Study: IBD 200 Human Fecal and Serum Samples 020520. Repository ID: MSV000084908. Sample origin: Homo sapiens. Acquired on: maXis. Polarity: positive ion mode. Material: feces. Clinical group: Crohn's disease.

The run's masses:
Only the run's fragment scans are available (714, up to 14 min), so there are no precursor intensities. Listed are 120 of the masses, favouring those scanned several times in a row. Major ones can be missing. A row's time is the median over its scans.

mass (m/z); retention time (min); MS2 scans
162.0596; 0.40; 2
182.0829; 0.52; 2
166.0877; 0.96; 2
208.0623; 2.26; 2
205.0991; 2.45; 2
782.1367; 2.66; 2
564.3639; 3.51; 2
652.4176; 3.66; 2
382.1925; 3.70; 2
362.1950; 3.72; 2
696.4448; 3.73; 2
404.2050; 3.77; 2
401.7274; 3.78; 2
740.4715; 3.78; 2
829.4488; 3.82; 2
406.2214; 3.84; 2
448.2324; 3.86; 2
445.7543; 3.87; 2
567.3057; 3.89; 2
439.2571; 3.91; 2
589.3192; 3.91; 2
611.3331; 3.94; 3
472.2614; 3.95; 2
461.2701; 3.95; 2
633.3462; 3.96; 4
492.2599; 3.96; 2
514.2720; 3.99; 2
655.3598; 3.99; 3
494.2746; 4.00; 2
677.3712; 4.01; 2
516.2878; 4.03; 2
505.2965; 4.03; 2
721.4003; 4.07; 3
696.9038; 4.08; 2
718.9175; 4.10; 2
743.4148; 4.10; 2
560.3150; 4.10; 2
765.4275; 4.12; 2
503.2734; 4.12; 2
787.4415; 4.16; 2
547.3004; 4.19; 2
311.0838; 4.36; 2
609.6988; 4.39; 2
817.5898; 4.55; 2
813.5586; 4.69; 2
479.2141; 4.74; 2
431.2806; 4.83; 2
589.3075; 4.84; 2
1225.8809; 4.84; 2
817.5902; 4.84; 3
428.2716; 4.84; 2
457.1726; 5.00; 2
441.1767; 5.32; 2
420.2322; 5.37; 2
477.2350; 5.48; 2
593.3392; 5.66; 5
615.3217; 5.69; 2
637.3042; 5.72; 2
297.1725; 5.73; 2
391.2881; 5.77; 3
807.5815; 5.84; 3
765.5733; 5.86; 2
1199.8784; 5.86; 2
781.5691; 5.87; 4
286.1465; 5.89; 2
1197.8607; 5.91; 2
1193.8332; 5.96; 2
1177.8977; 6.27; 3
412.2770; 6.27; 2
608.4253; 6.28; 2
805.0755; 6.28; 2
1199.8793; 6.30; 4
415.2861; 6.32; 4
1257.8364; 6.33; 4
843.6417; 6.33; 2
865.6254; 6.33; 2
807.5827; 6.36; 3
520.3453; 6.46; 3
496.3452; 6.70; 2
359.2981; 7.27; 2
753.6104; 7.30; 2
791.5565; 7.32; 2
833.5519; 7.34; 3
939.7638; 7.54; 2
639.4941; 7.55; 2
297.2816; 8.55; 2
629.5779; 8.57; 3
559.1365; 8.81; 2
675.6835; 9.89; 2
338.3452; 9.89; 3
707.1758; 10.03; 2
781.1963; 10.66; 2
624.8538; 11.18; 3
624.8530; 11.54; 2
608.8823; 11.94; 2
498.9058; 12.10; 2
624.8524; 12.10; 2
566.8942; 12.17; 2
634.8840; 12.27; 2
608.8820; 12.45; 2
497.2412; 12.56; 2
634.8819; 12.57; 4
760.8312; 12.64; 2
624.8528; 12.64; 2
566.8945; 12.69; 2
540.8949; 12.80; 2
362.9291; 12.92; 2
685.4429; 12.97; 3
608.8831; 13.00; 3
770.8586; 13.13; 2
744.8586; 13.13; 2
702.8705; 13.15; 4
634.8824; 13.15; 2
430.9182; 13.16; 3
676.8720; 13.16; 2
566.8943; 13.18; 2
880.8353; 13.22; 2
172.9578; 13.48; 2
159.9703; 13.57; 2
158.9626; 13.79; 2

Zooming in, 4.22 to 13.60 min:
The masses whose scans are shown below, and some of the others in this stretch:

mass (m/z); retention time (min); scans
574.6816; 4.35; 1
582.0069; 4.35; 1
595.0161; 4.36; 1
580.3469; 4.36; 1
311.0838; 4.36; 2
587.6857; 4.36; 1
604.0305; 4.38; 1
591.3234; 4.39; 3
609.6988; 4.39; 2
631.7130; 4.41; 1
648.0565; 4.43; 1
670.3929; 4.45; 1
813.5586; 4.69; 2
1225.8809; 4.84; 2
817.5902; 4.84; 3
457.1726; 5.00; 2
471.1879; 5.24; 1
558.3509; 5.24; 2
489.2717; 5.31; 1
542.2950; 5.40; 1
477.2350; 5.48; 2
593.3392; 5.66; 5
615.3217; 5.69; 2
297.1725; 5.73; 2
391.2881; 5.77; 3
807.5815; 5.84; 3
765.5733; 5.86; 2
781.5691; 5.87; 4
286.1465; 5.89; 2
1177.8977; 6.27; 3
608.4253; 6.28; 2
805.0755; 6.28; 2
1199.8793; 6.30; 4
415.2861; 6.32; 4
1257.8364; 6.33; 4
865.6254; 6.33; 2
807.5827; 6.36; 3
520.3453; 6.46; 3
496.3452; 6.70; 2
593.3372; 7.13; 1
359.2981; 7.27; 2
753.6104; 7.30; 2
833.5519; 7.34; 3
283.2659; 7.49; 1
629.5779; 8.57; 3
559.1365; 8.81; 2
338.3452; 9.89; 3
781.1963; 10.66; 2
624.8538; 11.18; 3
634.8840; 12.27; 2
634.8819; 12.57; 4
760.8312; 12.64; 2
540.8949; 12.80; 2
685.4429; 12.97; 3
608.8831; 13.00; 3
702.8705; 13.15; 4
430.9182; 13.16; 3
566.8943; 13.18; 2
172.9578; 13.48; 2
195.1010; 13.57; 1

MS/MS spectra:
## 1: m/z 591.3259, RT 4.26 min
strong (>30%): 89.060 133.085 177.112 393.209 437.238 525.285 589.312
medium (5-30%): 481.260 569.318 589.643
Fragments with one fitting formula: 89.060 C4H9O2+.

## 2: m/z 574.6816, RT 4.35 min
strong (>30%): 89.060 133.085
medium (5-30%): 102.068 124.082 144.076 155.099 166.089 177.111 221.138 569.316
Fragments with one fitting formula: 133.085 C6H13O3+, 89.060 C4H9O2+.

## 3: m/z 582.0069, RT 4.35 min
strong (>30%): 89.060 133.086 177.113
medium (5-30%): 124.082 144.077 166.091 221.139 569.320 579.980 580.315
Fragments with one fitting formula: 144.077 C5H10N3O2+, 133.086 C6H13O3+, 89.060 C4H9O2+.

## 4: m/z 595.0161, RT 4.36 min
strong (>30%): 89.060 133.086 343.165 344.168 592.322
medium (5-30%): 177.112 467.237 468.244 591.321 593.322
Fragments with one fitting formula: 133.086 C6H13O3+, 89.060 C4H9O2+.

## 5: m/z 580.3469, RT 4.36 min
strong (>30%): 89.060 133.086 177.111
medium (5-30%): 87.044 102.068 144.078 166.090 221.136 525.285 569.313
Fragments with one fitting formula: 133.086 C6H13O3+, 87.044 C4H7O2+.

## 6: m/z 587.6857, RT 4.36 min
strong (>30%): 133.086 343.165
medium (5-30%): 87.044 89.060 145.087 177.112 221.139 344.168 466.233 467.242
Fragments with one fitting formula: 133.086 C6H13O3+, 89.060 C4H9O2+, 87.044 C4H7O2+.

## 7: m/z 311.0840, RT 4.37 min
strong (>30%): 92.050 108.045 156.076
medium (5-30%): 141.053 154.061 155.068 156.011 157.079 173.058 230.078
[M+H]+ of C12H14N4O4S, probably Sulfadimethoxine, COc1cc(NS(=O)(=O)c2ccc(N)cc2)nc(OC)n1. Class: Benzene and substituted derivatives.
Annotated peaks:
  92.050: C6H6N+
  108.045: C6H6NO+
  141.053: C5H7N3O2+•
  154.061: C6H8N3O2+
  156.011: C6H6NO2S+
  156.076: C6H10N3O2+
  173.058: C9H7N3O+•
Chance of each structure for C12H14N4O4S [M+H]+:
  Sulfadimethoxine, COc1cc(NS(=O)(=O)c2ccc(N)cc2)nc(OC)n1, p=0.77
  sulphamoprine, COc1cc(OC)nc(NS(=O)(=O)c2ccc(N)cc2)n1, p=0.09
  Sulfadoxine, COc1ncnc(NS(=O)(=O)c2ccc(N)cc2)c1OC, p=0.05
  not listed, p=0.09

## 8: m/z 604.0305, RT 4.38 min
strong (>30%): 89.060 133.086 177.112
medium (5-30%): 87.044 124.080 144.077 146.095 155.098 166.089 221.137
Fragments with one fitting formula: 133.086 C6H13O3+, 89.060 C4H9O2+, 87.044 C4H7O2+.

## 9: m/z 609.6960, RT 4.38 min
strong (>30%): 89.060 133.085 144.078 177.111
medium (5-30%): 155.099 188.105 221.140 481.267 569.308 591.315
Fragments with one fitting formula: 89.060 C4H9O2+.

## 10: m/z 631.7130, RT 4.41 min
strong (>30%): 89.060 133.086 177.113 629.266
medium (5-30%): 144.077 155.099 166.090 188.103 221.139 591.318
Fragments with one fitting formula: 144.077 C5H10N3O2+, 133.086 C6H13O3+.

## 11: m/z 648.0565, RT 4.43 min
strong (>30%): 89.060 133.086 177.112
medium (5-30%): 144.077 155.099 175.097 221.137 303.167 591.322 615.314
Fragments with one fitting formula: 133.086 C6H13O3+.

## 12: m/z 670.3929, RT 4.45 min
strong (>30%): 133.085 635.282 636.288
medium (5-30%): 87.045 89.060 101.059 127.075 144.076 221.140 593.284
Fragments with one fitting formula: 133.085 C6H13O3+, 101.059 C5H9O2+, 89.060 C4H9O2+.

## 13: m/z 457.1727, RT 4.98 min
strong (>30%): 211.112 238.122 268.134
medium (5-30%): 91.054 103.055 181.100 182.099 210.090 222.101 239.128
Fragments with one fitting formula: 103.055 C8H7+, 91.054 C7H7+.

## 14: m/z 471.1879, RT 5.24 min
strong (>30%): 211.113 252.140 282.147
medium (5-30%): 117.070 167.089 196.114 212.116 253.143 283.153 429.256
Fragments with one fitting formula: 117.070 C9H9+.

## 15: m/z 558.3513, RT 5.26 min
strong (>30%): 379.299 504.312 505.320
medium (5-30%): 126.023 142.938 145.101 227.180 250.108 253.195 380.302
Likely formula C29H51NO7S ([M+H]+, ion C29H52NO7S+). Class: Steroids and steroid derivatives.
Annotated peaks:
  145.101: C11H13+
  227.180: C17H23+
  250.108: C13H16NO4+
  253.195: C19H25+
  379.299: C27H39O+
  505.320: C26H49O7S+ (C3H3N lost)
Chance of each structure for C29H51NO7S [M+H]+:
  CC(CCCC(C)C1CCC2C3C(O)CC4CC(O)CCC4(C)C3CC(O)C12C)C(=O)NCCS(=O)(=O)O, p=0.40
  CC(CCCC(C)C1CCC2C3C(O)CC4CC(O)CC(O)C4(C)C3CCC12C)C(=O)NCCS(=O)(=O)O, p=0.05
  not listed, p=0.55

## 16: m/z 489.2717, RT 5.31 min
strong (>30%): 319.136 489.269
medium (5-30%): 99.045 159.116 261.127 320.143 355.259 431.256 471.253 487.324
Likely formula C22H42O10 ([M+Na]+, ion C22H42NaO10+).
Annotated peaks:
  99.045: C5H7O2+
  159.116: C12H15+
  261.127: C19H17O+
  319.136: C12H24NaO8+
  489.269: C22H42NaO10+ precursor

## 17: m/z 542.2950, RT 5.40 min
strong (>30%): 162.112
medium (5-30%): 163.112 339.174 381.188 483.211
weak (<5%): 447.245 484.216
Fragments with one fitting formula: 162.112 C7H16NO3+. Ranked ion formulas (unconfirmed): C26H44N3O7S+, score 0.09.

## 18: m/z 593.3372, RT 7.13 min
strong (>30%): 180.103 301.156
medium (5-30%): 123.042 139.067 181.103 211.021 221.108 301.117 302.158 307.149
Ion formula C33H45N4O6+; adduct and structure open.

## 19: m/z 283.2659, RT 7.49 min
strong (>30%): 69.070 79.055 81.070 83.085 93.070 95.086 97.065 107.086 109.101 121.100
Likely formula C18H34O2 ([M+H]+, ion C18H35O2+).
Annotated peaks:
  69.070: C5H9+
  79.055: C6H7+
  81.070: C6H9+
  83.085: C6H11+
  93.070: C7H9+
  95.086: C7H11+
  97.065: C6H9O+
  107.086: C8H11+
  109.101: C8H13+
  121.100: C9H13+

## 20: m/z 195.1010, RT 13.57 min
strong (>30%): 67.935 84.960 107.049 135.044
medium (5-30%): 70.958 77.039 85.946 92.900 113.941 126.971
Fragments with one fitting formula: 107.049 C7H7O+.

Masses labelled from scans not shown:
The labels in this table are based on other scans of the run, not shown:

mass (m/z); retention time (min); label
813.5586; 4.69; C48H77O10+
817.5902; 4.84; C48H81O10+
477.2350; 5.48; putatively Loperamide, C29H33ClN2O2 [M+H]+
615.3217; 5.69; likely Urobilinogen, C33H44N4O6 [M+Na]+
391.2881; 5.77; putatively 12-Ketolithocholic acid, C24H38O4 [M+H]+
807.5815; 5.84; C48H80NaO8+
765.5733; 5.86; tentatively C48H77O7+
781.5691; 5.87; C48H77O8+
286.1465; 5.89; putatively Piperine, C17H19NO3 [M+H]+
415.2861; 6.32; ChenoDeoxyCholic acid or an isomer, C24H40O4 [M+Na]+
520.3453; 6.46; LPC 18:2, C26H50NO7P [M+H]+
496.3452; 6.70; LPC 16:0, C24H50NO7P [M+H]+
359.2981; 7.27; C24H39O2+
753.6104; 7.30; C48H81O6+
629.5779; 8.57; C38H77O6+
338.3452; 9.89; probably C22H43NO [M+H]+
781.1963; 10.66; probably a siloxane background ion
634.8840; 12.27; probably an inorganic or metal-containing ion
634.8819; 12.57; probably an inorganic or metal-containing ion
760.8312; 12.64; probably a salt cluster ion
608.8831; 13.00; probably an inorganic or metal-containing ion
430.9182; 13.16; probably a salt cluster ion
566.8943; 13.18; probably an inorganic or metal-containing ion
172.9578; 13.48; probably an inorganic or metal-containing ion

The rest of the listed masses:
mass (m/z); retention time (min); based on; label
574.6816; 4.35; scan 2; unknown
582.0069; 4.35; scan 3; unknown
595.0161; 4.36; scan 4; unknown
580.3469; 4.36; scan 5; unknown
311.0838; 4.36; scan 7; likely Sulfadimethoxine, C12H14N4O4S [M+H]+, often an added standard
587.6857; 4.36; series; likely an ethoxylated polymer, one of a series 44.026 Da apart in neutral mass
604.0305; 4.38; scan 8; unknown
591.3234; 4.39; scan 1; unknown
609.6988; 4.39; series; likely an ethoxylated polymer, one of a series 44.026 Da apart in neutral mass
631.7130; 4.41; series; likely an ethoxylated polymer, one of a series 44.026 Da apart in neutral mass
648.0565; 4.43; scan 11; unknown
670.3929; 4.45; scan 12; unknown
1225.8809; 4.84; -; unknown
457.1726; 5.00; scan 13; unknown
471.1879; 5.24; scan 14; unknown
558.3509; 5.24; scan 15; probably C29H51NO7S [M+H]+
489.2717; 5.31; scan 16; probably C22H42O10 [M+Na]+
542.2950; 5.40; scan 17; unknown
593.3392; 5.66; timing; probably [M+H]+ of the molecule that gives 615.3217 (likely Urobilinogen)
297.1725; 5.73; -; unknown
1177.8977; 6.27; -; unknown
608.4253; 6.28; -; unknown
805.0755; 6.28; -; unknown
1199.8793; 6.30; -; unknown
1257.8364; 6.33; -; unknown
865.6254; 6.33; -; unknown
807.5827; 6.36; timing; probably [2M+Na]+ of the molecule that gives 415.2861 (ChenoDeoxyCholic acid or an isomer)
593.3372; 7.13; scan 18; probably C33H45N4O6+
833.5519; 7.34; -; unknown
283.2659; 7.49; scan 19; probably C18H34O2 [M+H]+
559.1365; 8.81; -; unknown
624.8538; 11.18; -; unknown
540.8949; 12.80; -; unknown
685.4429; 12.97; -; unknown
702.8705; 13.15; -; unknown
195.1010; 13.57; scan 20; unknown

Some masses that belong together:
- At 5.69 min, 2 masses probably come from one molecule, likely Urobilinogen (C33H44N4O6): 615.3217 [M+Na]+ and 593.3392 [M+H]+.
- At 6.32 min, 2 masses probably come from one molecule, ChenoDeoxyCholic acid or an isomer (C24H40O4): 415.2861 [M+Na]+ and 807.5827 [2M+Na]+.